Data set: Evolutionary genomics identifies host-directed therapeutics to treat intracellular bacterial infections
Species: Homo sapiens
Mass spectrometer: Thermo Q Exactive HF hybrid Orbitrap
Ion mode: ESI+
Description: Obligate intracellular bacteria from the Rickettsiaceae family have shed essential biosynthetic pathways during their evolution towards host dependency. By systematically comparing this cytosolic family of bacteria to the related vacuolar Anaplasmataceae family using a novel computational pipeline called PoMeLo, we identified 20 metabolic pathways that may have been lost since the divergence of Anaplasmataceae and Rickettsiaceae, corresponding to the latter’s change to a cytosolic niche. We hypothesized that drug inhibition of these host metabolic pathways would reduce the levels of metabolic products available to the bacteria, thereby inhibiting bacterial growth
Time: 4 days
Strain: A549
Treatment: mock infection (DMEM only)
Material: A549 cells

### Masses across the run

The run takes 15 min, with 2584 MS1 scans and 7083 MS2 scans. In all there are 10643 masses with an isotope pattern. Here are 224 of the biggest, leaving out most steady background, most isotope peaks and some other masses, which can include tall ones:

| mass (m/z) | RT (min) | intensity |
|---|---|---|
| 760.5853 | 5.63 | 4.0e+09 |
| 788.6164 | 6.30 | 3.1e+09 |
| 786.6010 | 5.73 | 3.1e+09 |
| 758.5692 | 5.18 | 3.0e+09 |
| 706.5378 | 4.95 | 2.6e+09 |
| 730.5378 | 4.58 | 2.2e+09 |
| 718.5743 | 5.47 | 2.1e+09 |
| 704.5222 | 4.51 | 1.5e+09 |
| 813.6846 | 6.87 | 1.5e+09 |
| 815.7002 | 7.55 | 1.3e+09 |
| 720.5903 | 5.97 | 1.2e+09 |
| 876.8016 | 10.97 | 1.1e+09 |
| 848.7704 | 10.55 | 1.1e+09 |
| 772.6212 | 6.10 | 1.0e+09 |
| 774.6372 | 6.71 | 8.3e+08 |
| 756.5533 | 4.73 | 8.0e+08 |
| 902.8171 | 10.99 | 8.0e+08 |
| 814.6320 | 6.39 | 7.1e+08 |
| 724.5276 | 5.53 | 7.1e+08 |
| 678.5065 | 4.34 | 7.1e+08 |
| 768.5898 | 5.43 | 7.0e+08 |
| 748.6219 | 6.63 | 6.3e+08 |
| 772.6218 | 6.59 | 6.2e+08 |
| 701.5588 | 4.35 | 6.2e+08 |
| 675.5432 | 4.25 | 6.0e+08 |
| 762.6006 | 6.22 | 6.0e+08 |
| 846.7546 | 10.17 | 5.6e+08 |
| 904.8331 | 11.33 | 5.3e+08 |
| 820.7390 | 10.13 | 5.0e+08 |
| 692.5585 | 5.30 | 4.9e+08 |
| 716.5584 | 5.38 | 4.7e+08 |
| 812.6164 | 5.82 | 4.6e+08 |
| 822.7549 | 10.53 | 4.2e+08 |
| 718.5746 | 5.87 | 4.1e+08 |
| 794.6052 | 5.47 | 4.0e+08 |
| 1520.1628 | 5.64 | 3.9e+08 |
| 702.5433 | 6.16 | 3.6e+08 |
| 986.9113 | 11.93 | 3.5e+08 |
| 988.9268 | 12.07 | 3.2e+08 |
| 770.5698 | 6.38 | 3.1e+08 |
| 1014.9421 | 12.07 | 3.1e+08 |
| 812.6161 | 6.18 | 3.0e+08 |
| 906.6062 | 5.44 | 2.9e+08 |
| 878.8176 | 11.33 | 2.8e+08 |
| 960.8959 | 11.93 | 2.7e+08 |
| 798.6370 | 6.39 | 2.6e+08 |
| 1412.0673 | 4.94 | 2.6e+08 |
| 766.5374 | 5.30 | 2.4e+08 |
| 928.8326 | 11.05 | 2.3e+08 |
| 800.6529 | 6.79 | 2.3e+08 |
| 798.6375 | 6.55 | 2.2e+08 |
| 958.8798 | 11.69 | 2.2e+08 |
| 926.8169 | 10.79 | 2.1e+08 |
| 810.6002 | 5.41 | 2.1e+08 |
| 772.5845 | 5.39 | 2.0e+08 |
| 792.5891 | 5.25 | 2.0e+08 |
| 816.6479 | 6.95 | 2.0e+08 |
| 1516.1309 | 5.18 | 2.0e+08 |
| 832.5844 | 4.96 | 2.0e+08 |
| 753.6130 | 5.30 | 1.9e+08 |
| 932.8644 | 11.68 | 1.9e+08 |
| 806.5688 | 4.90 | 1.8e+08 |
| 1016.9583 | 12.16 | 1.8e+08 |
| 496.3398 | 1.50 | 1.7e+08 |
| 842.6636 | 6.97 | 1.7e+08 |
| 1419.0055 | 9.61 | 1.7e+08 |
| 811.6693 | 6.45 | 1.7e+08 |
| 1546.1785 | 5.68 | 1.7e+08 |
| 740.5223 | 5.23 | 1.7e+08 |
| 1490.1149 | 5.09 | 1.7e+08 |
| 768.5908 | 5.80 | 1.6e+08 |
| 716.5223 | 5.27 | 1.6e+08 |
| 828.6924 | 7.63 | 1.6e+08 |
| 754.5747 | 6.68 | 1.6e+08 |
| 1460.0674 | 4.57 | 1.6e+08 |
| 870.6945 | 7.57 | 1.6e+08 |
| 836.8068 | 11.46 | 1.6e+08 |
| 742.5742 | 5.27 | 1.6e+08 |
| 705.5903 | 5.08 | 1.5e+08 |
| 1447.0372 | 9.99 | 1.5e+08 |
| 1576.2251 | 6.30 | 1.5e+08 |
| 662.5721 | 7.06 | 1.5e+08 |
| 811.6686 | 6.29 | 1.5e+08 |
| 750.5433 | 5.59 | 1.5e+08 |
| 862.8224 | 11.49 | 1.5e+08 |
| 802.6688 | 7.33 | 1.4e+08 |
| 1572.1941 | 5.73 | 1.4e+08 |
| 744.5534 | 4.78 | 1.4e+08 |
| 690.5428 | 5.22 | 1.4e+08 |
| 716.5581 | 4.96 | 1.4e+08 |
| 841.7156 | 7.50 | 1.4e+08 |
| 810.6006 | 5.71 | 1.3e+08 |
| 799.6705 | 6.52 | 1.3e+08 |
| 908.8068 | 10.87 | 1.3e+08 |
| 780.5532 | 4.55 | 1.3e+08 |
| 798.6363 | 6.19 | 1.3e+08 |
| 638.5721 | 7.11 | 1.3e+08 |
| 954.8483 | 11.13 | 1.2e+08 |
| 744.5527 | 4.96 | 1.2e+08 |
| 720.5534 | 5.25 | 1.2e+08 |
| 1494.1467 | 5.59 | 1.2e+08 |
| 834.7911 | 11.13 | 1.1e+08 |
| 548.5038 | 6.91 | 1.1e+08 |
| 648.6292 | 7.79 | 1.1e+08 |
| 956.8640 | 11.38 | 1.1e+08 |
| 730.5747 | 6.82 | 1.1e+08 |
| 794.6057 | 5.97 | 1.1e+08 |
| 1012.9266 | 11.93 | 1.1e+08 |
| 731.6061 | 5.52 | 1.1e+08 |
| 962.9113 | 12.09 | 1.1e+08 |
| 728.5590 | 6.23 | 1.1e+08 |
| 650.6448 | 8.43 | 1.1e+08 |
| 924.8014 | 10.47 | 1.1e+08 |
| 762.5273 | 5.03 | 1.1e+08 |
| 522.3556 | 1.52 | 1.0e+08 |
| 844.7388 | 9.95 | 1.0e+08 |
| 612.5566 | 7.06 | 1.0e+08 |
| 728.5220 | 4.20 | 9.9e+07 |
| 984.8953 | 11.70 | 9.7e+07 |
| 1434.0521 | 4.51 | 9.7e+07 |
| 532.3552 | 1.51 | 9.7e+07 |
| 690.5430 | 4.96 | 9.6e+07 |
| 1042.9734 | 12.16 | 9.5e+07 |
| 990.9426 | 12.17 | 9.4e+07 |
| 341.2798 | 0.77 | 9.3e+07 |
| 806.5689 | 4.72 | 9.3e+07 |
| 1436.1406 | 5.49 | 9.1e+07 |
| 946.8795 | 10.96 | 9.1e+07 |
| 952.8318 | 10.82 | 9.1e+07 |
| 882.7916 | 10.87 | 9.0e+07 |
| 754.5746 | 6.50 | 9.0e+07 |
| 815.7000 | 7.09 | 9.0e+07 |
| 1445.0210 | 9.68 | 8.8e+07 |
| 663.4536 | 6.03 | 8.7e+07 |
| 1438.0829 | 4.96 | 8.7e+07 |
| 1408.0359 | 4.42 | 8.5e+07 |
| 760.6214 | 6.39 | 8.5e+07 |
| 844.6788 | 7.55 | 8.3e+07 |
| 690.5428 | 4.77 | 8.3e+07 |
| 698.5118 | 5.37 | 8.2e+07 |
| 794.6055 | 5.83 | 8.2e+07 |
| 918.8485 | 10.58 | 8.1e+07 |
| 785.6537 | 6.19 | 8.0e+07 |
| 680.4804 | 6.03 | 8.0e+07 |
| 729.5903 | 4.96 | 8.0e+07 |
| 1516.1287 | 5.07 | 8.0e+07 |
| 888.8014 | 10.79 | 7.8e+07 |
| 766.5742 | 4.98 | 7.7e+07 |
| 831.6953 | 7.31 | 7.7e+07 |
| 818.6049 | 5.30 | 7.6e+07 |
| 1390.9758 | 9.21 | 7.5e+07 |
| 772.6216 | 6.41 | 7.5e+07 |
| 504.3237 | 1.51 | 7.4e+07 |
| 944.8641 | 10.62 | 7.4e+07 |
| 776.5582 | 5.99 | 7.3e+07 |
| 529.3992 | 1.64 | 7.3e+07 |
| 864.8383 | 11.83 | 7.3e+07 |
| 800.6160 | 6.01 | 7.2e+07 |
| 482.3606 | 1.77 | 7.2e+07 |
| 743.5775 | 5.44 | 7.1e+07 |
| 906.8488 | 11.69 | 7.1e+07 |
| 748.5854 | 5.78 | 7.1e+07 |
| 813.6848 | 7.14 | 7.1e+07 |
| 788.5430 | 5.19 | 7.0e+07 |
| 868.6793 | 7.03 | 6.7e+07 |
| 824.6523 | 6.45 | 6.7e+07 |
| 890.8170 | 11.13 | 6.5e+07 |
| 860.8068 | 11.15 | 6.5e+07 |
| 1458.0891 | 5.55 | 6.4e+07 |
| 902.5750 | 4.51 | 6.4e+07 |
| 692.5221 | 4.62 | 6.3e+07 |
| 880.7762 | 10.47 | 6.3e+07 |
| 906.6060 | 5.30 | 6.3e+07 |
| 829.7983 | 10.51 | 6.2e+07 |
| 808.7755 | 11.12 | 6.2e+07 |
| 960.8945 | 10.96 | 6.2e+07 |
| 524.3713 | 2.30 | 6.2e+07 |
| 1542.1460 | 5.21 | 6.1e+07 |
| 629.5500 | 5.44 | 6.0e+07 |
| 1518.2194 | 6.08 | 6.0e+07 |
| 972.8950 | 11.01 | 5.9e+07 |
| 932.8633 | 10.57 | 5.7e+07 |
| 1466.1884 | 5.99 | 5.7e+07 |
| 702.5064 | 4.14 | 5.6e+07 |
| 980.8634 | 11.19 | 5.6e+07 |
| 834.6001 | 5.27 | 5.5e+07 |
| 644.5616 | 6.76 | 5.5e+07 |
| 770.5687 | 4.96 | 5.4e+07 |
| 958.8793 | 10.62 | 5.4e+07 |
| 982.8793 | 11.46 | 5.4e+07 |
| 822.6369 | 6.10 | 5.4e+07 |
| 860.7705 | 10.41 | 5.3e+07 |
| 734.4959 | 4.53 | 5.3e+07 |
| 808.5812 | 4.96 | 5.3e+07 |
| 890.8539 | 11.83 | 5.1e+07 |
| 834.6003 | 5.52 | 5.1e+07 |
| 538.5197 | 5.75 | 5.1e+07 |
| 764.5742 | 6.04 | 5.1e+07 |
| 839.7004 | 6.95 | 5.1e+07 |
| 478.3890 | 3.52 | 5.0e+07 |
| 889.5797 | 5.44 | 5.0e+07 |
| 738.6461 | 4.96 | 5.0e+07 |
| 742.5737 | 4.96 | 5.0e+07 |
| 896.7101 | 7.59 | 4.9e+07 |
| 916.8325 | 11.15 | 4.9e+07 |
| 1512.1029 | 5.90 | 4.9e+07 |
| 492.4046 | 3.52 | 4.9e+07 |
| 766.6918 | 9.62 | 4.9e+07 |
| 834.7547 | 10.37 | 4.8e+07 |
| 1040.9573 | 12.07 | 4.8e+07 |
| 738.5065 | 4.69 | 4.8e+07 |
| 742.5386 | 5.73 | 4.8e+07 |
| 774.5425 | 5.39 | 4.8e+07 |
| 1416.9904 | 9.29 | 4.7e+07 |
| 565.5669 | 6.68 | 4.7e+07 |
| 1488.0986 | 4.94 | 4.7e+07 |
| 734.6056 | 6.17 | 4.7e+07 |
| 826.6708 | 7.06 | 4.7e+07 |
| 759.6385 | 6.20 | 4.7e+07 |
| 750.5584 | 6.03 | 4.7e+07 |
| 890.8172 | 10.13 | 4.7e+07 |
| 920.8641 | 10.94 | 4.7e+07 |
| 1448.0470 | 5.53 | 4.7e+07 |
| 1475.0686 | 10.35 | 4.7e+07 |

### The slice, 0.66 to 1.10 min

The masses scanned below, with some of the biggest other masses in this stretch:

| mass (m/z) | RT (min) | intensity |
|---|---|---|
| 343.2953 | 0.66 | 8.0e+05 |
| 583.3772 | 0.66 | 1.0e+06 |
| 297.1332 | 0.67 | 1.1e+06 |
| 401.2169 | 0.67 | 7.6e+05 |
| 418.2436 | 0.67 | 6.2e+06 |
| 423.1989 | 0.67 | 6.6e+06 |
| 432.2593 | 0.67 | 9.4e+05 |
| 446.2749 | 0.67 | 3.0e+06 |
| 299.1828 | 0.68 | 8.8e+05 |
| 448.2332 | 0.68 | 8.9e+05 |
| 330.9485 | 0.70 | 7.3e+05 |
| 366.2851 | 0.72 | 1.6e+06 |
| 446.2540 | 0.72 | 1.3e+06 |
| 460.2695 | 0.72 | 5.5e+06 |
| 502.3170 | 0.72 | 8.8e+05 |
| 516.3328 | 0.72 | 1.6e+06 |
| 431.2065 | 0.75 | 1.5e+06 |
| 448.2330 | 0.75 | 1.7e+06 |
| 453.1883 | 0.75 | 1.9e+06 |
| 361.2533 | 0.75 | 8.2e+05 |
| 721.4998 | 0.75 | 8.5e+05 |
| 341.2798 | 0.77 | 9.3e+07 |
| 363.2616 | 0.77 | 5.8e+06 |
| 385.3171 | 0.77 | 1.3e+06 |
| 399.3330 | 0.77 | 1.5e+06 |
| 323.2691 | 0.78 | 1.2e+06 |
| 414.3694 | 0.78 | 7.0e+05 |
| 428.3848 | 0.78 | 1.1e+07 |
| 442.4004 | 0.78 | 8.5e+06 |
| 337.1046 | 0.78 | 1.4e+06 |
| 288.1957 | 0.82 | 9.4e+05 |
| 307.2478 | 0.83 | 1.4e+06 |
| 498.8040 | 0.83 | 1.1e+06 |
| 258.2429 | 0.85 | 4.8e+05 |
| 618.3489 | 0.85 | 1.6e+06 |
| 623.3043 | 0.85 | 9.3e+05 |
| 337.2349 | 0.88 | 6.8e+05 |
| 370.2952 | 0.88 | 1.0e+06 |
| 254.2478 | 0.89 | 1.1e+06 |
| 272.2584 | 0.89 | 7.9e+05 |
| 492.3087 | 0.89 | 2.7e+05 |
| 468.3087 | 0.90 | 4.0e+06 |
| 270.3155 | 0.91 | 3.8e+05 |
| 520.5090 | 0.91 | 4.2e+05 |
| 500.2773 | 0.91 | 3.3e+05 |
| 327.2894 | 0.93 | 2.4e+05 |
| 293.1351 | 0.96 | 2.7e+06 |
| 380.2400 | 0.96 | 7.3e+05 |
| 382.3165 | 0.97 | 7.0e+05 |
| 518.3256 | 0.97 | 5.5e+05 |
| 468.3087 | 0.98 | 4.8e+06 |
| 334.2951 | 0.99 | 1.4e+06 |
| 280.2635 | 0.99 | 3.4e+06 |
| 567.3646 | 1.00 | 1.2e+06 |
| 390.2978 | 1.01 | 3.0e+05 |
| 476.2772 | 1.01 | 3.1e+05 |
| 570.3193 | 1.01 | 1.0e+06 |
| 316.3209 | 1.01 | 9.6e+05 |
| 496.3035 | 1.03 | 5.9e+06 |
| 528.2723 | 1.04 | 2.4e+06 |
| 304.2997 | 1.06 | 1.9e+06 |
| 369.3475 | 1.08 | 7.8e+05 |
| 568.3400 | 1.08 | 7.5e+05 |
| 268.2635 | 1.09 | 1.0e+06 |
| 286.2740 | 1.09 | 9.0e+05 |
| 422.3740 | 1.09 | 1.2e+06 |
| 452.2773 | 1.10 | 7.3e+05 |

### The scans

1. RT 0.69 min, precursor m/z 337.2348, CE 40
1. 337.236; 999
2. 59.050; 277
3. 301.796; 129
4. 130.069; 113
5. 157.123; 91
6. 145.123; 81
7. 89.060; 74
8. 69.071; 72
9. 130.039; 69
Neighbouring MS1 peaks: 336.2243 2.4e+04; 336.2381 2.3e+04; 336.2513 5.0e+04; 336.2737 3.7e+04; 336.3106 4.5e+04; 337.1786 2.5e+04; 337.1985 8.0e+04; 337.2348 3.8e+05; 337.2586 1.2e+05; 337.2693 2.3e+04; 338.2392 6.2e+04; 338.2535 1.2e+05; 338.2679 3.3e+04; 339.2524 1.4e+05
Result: Likely Dibutyl sebacate, CCCCOC(=O)CCCCCCCCC(=O)OCCCC (C18H34O4, [M+Na]+). Class: Fatty Acyls. This ion alone may not settle the call.
Peaks: 337.236 precursor | 157.123 C9H17O2+ (piece *CCCCC(=O)OCCCC) | 145.123 C8H17O2+ (piece *CCCC(=O)OCCCC) | 69.071 C5H9+ | 59.050 C3H7O+

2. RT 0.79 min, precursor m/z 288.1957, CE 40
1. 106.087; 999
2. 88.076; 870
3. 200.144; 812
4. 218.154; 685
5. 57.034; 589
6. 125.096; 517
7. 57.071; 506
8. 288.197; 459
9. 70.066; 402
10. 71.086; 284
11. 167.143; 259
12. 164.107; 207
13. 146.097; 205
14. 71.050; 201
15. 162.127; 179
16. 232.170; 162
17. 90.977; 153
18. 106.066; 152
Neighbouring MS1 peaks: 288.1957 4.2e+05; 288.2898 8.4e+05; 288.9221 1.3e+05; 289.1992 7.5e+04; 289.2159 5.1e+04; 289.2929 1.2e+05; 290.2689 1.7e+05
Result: Ion formula C18H26NO2+; adduct and structure open.
Peaks: 288.197 precursor | 200.144 C14H18N+ | 167.143 C11H19O+ | 146.097 C10H12N+ | 125.096 C8H13O+ | 106.087 C4H12NO2+ | 106.066 C7H8N+ | 88.076 C4H10NO+ | 71.086 C5H11+ | 71.050 C4H7O+ | 70.066 C4H8N+ | 57.071 C4H9+ | 57.034 C3H5O+

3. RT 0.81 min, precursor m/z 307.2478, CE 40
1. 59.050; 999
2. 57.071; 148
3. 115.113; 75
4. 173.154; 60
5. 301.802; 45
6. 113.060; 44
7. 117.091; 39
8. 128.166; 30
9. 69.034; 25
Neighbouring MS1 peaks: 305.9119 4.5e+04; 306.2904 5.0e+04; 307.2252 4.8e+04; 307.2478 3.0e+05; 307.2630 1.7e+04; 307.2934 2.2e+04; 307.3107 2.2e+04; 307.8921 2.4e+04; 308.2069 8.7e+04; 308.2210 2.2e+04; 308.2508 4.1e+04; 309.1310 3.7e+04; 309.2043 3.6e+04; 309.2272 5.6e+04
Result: Likely formula C16H34O5 ([M+H]+, ion C16H35O5+). Class: Organooxygen compounds.
Peaks: 173.154 C10H21O2+ | 115.113 C7H15O+ | 113.060 C6H9O2+ | 59.050 C3H7O+ | 57.071 C4H9+

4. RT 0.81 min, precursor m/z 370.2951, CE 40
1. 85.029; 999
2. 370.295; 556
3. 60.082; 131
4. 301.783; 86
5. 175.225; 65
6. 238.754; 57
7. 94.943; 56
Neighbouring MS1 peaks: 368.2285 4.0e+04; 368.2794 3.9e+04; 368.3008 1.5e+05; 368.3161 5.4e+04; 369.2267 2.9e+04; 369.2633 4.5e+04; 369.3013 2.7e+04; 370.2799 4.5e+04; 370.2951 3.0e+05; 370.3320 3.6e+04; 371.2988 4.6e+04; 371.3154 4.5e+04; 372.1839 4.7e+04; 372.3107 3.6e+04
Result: Tentative formulas, best first: C21H40NO4+ 0.59. If C21H40NO4+: fragment formulas: 85.029 C4H5O2+, 60.082 C3H10N+. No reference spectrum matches.

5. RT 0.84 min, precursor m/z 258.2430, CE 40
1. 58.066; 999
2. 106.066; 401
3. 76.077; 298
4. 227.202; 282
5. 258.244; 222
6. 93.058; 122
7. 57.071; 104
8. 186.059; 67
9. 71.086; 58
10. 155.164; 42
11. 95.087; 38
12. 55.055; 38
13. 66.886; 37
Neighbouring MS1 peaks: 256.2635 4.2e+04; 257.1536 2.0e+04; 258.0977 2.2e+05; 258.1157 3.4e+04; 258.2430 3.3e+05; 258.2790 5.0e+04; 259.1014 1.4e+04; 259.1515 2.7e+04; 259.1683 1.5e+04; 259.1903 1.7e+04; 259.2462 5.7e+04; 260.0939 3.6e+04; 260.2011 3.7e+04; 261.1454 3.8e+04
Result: Likely formula C15H31NO2 ([M+H]+, ion C15H32NO2+). Class: Fatty Acyls.
Peaks: 258.244 precursor | 227.202 C14H27O2+ | 76.077 C3H10NO+ | 71.086 C5H11+ | 58.066 C3H8N+ | 57.071 C4H9+

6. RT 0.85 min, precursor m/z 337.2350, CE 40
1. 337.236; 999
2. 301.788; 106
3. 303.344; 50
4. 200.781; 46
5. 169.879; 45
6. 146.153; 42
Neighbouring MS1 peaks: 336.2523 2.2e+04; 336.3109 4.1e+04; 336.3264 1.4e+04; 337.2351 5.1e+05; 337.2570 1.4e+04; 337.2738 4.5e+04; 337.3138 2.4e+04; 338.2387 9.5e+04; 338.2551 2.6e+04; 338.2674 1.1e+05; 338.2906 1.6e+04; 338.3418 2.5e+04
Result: Best ion formula, uncertain: C18H34NaO4+. This ion alone may not settle the call.

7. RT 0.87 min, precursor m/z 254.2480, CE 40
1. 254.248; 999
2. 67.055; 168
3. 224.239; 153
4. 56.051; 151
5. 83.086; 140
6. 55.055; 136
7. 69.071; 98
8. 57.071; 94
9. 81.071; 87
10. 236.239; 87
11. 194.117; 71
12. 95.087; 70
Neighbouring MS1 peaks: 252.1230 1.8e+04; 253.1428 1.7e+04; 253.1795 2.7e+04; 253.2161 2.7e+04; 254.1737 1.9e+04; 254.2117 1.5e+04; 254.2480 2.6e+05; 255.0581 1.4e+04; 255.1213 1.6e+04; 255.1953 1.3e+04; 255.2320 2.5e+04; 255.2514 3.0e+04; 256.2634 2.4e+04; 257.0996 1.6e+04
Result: Ion formula C16H32NO+; adduct and structure open.
Peaks: 254.248 precursor | 236.239 C16H30N+ | 224.239 C15H30N+ | 83.086 C6H11+ | 81.071 C6H9+ | 69.071 C5H9+ | 67.055 C5H7+ | 57.071 C4H9+ | 56.051 C3H6N+ | 55.055 C4H7+

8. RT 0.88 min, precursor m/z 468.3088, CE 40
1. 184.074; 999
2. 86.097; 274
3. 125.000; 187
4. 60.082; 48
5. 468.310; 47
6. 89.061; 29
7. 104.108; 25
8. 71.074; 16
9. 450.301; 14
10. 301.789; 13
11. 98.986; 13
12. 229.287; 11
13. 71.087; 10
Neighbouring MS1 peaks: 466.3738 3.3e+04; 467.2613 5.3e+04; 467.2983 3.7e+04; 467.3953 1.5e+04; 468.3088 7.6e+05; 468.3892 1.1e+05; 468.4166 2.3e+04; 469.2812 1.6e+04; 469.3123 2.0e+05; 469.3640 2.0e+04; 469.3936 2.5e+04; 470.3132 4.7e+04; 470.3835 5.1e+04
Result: [M+H]+ of LPC 14:0, C22H46NO7P (rule-based lipid annotation).
Peaks: 468.310 precursor | 184.074 C5H15NO4P+ | 125.000 C2H6O4P+ | 86.097 C5H12N+ | 60.082 C3H10N+

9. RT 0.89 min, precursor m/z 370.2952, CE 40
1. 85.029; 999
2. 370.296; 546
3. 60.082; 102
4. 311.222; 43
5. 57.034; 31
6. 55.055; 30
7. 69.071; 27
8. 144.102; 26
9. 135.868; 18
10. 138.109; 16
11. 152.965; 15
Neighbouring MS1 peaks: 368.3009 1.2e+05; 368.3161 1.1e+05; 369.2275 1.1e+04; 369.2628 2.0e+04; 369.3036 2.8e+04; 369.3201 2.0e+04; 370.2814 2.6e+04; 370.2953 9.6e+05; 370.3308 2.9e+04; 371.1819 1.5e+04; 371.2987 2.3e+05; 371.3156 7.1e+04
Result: acylcarnitine; CAR 14:1; C21H39NO4; [M+H]+.
Peaks: 370.296 precursor | 85.029 C4H5O2+ | 60.082 C3H10N+

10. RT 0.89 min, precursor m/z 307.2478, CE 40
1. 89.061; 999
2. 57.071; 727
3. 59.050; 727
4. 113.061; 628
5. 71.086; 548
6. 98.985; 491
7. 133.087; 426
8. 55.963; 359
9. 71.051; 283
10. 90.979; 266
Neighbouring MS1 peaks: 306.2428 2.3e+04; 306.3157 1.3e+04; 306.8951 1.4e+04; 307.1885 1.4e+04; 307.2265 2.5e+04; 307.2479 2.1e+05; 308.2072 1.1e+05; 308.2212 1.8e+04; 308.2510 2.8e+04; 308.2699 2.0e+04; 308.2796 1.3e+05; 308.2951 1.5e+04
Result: Tentatively CCCCCCCCOCCOCCOCCOCCO (C16H34O5, [M+H]+).
Candidates for C16H34O5 [M+H]+, with the chance of each: 0.61 CCCCCCCCOCCOCCOCCOCCO | 0.39 not listed
Peaks: 133.087 C6H13O3+ | 113.061 C6H9O2+ | 89.061 C4H9O2+ | 71.086 C5H11+ | 71.051 C4H7O+ | 59.050 C3H7O+ | 57.071 C4H9+

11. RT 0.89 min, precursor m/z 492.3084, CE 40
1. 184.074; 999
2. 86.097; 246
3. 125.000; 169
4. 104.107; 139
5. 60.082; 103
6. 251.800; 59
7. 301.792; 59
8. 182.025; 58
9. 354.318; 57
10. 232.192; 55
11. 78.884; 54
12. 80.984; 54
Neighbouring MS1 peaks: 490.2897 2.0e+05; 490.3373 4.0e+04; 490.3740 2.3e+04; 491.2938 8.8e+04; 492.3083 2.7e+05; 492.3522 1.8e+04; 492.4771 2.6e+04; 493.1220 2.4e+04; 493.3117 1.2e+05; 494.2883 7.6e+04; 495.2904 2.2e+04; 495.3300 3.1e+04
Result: [M+H]+ of LPC 16:2, C24H46NO7P (rule-based lipid annotation).
Peaks: 232.192 C12H26NO3+ | 184.074 C5H15NO4P+ | 125.000 C2H6O4P+ | 104.107 C5H14NO+ | 86.097 C5H12N+ | 60.082 C3H10N+

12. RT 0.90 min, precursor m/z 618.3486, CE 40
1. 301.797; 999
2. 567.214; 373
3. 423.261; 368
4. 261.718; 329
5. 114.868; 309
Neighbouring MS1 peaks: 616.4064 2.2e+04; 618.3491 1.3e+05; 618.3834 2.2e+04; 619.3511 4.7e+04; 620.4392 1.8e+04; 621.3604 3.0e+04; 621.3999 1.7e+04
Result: Ion formula C30H52NO12+; adduct and structure open. This scan alone may not settle the call. Much of the strong signal is not assigned to this ion.

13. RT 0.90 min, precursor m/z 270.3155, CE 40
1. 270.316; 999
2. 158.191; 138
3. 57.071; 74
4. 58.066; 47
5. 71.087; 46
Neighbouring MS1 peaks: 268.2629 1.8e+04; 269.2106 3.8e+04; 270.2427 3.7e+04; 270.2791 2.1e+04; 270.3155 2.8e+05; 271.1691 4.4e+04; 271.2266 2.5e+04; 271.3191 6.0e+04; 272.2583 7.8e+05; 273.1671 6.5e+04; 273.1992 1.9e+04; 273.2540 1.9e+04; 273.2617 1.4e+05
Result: Ion formula C18H40N+; adduct and structure open. Class: Organonitrogen compounds.
Candidates, with the chance of each: 0.40 Dimethyldioctylammonium, CCCCCCCC[N+](C)(C)CCCCCCCC as [M]+ | 0.05 N,N-dimethylhexadecan-1-amine, CCCCCCCCCCCCCCCCN(C)C as [M+H]+ | 0.55 not listed
Peaks: 270.316 precursor | 158.191 C10H24N+ | 71.087 C5H11+ | 58.066 C3H8N+ | 57.071 C4H9+

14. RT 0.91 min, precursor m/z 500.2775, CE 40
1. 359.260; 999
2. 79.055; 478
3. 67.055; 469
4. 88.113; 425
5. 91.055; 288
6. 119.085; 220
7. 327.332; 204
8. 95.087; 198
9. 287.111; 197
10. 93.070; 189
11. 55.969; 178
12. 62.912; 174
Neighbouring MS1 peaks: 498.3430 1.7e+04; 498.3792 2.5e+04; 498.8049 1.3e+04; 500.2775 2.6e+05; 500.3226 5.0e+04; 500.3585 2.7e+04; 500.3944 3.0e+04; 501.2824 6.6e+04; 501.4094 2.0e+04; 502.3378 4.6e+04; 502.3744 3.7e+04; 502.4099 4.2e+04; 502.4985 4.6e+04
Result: [M+H]+ of LPE 20:5, C25H42NO7P (rule-based lipid annotation).
Peaks: 359.260 C23H35O3+ | 95.087 C7H11+ | 93.070 C7H9+ | 91.055 C7H7+ | 88.113 C5H14N+ | 79.055 C6H7+ | 67.055 C5H7+

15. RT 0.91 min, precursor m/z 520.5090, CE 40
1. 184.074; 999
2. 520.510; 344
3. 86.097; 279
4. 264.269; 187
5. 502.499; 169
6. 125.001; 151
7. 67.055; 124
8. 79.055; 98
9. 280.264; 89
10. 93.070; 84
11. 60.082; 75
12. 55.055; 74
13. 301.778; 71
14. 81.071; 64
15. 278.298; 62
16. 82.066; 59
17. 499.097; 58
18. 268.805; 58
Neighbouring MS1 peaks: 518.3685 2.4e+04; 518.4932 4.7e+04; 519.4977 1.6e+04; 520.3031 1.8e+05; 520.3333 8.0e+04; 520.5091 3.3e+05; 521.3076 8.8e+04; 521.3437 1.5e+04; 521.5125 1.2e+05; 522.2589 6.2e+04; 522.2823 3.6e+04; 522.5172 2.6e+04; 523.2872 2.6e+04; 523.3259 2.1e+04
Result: Fragments with one fitting formula: 93.070 C7H9+, 86.097 C5H12N+, 82.066 C5H8N+, 81.071 C6H9+, 79.055 C6H7+. Formula: undetermined. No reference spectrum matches.

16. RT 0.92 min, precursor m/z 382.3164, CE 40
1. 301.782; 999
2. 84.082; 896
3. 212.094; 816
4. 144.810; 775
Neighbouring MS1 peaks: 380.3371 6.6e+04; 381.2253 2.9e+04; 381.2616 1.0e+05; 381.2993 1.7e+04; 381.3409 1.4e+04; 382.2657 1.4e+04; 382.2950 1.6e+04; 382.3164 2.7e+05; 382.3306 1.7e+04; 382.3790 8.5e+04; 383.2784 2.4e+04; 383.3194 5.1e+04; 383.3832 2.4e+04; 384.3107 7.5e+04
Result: Best ion formula, uncertain: C19H44NO6+. This scan alone may not settle the call.

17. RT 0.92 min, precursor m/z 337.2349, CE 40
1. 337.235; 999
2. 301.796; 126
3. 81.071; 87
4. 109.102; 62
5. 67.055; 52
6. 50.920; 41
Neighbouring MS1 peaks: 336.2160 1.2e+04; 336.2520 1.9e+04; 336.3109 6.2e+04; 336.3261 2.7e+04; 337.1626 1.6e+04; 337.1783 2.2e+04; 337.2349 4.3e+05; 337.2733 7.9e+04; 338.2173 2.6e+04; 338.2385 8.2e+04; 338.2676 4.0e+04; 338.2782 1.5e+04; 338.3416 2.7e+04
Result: Ion formula C18H34NaO4+; adduct and structure open. This ion alone may not settle the call.
Peaks: 337.235 precursor | 109.102 C8H13+ | 81.071 C6H9+ | 67.055 C5H7+

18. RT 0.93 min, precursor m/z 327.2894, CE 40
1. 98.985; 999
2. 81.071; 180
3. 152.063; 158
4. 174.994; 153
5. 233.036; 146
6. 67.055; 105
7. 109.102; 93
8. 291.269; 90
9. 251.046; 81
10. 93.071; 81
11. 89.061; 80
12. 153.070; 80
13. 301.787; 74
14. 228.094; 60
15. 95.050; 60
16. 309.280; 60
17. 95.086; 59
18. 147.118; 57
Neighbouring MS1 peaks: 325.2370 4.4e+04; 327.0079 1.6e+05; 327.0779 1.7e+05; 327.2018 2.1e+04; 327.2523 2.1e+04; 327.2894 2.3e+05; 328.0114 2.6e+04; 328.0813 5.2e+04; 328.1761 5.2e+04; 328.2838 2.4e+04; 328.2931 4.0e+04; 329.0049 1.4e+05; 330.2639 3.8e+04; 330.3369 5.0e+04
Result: Best ion formula, uncertain: C20H39O3+. Much of the strong signal is not assigned to this ion. The spectrum may be mixed.

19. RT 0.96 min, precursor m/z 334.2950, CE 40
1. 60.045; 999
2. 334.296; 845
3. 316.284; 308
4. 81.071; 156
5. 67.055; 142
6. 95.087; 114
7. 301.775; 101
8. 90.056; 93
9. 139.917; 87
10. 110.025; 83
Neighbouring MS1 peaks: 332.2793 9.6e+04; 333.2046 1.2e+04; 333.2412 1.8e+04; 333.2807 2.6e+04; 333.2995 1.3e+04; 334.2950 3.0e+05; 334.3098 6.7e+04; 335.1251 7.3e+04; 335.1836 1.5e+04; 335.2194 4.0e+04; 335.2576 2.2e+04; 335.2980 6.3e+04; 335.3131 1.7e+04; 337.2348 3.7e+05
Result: Likely formula C18H39NO4 ([M+H]+, ion C18H40NO4+).
Peaks: 334.296 precursor | 95.087 C7H11+ | 90.056 C3H8NO2+ | 81.071 C6H9+ | 67.055 C5H7+ | 60.045 C2H6NO+

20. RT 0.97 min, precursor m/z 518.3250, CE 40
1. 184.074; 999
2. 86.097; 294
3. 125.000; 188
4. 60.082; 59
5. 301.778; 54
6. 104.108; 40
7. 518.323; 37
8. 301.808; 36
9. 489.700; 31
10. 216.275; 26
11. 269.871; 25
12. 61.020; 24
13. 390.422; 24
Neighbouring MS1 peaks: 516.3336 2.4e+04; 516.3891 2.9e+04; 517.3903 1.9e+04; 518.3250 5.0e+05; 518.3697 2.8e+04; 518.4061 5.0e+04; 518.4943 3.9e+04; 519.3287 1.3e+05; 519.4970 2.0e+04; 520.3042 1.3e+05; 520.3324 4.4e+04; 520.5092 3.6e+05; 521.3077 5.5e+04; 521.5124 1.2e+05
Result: Fragments are those of a lysophosphatidylcholine. Mass fits LPC 18:3, C26H48NO7P, as [M+H]+.
Peaks: 518.323 precursor | 184.074 C5H15NO4P+ | 125.000 C2H6O4P+ | 104.108 C5H14NO+ | 86.097 C5H12N+ | 60.082 C3H10N+

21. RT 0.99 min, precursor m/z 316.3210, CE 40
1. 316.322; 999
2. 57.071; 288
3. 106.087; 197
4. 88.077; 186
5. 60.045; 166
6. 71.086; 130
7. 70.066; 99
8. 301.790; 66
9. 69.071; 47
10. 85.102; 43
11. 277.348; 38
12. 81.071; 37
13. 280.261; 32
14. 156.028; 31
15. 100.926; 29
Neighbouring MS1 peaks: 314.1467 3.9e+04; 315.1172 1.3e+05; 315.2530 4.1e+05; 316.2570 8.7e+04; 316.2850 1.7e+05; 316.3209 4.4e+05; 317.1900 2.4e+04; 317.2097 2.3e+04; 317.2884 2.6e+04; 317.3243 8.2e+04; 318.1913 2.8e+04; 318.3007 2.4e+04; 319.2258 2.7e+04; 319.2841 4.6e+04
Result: Ion formula C19H42NO2+; adduct and structure open.
Peaks: 316.322 precursor | 85.102 C6H13+ | 81.071 C6H9+ | 71.086 C5H11+ | 69.071 C5H9+ | 57.071 C4H9+

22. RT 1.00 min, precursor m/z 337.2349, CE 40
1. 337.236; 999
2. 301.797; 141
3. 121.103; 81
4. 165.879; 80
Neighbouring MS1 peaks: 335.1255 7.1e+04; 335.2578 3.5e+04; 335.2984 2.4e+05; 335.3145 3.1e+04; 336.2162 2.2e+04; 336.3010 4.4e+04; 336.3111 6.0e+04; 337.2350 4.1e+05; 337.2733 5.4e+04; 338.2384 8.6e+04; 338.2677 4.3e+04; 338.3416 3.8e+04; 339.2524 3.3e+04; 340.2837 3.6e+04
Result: Best ion formula, uncertain: C18H34NaO4+. This ion alone may not settle the call.

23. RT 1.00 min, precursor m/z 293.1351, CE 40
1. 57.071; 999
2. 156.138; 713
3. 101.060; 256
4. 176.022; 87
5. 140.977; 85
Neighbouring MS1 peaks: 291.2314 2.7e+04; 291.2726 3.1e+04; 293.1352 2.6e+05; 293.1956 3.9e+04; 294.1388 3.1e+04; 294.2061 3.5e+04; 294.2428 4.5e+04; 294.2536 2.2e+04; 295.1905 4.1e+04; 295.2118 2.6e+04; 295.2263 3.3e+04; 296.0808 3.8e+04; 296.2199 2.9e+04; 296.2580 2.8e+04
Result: Fragments with one fitting formula: 101.060 C5H9O2+, 57.071 C4H9+. Formula: undetermined. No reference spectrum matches.

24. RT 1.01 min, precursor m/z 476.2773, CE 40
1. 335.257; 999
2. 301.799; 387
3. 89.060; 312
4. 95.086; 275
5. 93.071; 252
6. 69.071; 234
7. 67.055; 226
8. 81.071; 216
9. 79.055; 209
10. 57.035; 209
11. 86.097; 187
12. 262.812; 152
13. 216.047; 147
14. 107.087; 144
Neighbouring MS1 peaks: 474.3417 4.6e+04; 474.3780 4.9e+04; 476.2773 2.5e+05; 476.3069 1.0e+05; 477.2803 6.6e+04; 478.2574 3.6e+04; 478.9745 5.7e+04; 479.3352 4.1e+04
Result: Ion formula C23H43NO7P+; adduct and structure open.
Peaks: 107.087 C8H11+ | 95.086 C7H11+ | 93.071 C7H9+ | 89.060 C4H9O2+ | 86.097 C5H12N+ | 81.071 C6H9+ | 79.055 C6H7+ | 69.071 C5H9+ | 67.055 C5H7+ | 57.035 C3H5O+

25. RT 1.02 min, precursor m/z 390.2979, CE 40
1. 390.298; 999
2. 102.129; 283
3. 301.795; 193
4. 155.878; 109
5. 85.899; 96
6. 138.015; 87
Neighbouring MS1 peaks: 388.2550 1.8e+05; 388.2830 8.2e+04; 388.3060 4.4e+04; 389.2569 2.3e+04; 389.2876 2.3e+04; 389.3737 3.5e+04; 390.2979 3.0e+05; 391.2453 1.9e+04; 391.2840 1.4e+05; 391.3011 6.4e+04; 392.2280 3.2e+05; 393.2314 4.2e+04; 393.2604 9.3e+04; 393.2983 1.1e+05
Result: Ion formula C22H41NNaO3+; adduct and structure open. This ion alone may not settle the call.

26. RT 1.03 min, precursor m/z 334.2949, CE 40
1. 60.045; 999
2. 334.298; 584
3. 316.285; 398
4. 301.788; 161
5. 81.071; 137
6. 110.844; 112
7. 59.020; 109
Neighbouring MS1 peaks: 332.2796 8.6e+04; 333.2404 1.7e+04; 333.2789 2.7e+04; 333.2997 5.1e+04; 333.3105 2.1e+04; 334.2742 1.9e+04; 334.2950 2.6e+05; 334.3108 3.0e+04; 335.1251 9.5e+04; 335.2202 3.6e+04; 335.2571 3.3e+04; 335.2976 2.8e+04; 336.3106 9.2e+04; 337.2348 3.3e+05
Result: Best ion formula, uncertain: C18H40NO4+.
Peaks: 334.298 precursor | 81.071 C6H9+ | 60.045 C2H6NO+

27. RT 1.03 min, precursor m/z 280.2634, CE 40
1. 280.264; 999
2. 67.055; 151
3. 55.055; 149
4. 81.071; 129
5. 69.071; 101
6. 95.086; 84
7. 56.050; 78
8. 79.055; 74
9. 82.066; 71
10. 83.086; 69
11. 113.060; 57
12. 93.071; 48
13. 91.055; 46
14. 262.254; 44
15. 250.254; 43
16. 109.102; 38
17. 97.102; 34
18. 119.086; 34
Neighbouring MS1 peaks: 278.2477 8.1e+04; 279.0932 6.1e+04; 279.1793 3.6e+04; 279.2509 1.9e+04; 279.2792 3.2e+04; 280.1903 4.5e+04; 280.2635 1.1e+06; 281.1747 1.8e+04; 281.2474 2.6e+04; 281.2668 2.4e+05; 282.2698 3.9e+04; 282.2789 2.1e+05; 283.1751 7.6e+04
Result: Tentatively the lipid SPB 18:2;O2 (C18H35NO2, [M+H-H2O]+).
Peaks: 280.264 precursor | 262.254 C18H32N+ | 250.254 C17H32N+ | 119.086 C9H11+ | 109.102 C8H13+ | 97.102 C7H13+ | 95.086 C7H11+ | 93.071 C7H9+ | 91.055 C7H7+ | 83.086 C6H11+ | 82.066 C5H8N+ | 81.071 C6H9+ | 79.055 C6H7+ | 69.071 C5H9+ | 67.055 C5H7+ | 56.050 C3H6N+ | 55.055 C4H7+

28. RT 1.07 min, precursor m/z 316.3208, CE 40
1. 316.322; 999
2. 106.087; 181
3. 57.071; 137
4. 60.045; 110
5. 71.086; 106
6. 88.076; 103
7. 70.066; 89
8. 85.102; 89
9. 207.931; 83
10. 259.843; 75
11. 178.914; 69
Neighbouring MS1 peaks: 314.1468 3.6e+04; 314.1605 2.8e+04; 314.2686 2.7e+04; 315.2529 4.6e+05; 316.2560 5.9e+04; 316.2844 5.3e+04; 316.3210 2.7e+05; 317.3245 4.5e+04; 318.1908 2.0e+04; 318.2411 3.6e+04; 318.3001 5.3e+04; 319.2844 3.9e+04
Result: Ion formula C19H42NO2+; adduct and structure open.
Peaks: 316.322 precursor | 85.102 C6H13+ | 71.086 C5H11+ | 57.071 C4H9+

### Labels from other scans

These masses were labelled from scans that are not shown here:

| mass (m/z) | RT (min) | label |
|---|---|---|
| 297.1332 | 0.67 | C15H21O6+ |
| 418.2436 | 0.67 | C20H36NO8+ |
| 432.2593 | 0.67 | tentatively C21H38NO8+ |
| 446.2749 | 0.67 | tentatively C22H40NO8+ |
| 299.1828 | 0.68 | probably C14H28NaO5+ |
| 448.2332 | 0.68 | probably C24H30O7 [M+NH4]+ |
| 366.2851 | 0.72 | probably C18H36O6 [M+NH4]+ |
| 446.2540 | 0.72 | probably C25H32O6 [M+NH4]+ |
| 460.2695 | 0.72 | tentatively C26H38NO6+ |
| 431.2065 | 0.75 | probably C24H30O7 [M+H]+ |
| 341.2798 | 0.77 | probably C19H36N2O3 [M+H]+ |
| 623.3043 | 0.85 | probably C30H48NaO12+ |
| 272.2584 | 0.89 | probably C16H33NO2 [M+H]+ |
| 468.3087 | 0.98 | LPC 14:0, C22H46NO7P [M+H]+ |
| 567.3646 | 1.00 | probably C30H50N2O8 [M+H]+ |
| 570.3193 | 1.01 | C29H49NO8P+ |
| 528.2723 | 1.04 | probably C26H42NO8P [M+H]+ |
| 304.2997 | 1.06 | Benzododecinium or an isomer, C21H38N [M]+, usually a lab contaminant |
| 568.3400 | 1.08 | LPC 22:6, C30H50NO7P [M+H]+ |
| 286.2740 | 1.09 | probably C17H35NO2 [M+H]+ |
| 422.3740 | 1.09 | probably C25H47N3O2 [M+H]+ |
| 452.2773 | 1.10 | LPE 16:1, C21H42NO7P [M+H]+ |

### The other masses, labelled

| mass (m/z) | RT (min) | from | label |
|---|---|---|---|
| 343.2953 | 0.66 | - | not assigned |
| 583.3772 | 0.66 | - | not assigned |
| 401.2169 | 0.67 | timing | probably [M+H]+ of the molecule that gives 418.2436 (C20H32O8) |
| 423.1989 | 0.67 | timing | probably [M+Na]+ of the molecule that gives 418.2436 (C20H32O8) |
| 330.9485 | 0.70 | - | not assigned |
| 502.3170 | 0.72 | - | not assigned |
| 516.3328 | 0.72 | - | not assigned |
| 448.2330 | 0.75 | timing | probably [M+NH4]+ of the molecule that gives 431.2065 (C24H30O7) |
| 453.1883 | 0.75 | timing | probably [M+Na]+ of the molecule that gives 431.2065 (C24H30O7) |
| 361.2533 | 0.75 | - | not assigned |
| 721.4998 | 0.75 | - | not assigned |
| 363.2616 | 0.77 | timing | probably [M+Na]+ of the molecule that gives 341.2798 (C19H36N2O3) |
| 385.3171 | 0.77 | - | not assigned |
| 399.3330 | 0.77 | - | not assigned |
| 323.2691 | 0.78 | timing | probably [M+H-H2O]+ of the molecule that gives 341.2798 (C19H36N2O3) |
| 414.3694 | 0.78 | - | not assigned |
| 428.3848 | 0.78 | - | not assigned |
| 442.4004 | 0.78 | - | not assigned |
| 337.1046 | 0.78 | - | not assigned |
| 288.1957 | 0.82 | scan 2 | C18H26NO2+ |
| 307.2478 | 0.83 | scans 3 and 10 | tentatively CCCCCCCCOCCOCCOCCOCCO, C16H34O5 [M+H]+, usually a lab contaminant |
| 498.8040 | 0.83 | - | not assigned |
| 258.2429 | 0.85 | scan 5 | probably C15H31NO2 [M+H]+ |
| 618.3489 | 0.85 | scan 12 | probably C30H52NO12+ (the spectrum may be mixed) |
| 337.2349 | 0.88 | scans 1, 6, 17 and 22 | likely Dibutyl sebacate, C18H34O4 [M+Na]+, usually a lab contaminant |
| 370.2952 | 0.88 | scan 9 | CAR 14:1, C21H39NO4 [M+H]+ |
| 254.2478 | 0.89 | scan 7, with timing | probably [M+H-H2O]+ of the molecule that gives 272.2584 (C16H33NO2) |
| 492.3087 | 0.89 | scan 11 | LPC 16:2, C24H46NO7P [M+H]+ |
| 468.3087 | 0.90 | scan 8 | LPC 14:0, C22H46NO7P [M+H]+ |
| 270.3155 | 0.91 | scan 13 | C18H40N+ |
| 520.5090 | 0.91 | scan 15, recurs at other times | not assigned (perhaps background, or a peak's tail) |
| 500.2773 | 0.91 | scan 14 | LPE 20:5, C25H42NO7P [M+H]+ |
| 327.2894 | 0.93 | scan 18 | tentatively C20H39O3+ (the spectrum may be mixed) |
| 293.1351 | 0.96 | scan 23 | not assigned |
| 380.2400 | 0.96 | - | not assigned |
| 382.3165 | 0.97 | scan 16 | tentatively C19H44NO6+ |
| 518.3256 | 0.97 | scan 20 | LPC 18:3, C26H48NO7P [M+H]+ |
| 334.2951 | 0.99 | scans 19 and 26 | probably C18H39NO4 [M+H]+ |
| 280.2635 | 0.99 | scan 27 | tentatively SPB 18:2;O2, C18H35NO2 [M+H-H2O]+ |
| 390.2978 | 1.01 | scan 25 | probably C22H41NNaO3+ |
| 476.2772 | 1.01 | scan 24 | C23H43NO7P+ |
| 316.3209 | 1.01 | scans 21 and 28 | C19H42NO2+ |
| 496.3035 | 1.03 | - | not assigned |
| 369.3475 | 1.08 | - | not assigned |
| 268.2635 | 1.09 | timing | probably [M+H-H2O]+ of the molecule that gives 286.2740 (C17H35NO2) |

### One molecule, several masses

- At 0.67 min, 3 masses probably come from one molecule, C20H32O8: 418.2436 [M+NH4]+, 401.2169 [M+H]+ and 423.1989 [M+Na]+.
- At 0.75 min, 3 masses probably come from one molecule, C24H30O7: 431.2065 [M+H]+, 453.1883 [M+Na]+ and 448.2330 [M+NH4]+.
- At 0.77 min, 3 masses probably come from one molecule, C19H36N2O3: 341.2798 [M+H]+, 363.2616 [M+Na]+ and 323.2691 [M+H-H2O]+.
- At 0.89 min, 2 masses probably come from one molecule, C16H33NO2: 272.2584 [M+H]+ and 254.2478 [M+H-H2O]+.
- At 1.09 min, 2 masses probably come from one molecule, C17H35NO2: 286.2740 [M+H]+ and 268.2635 [M+H-H2O]+.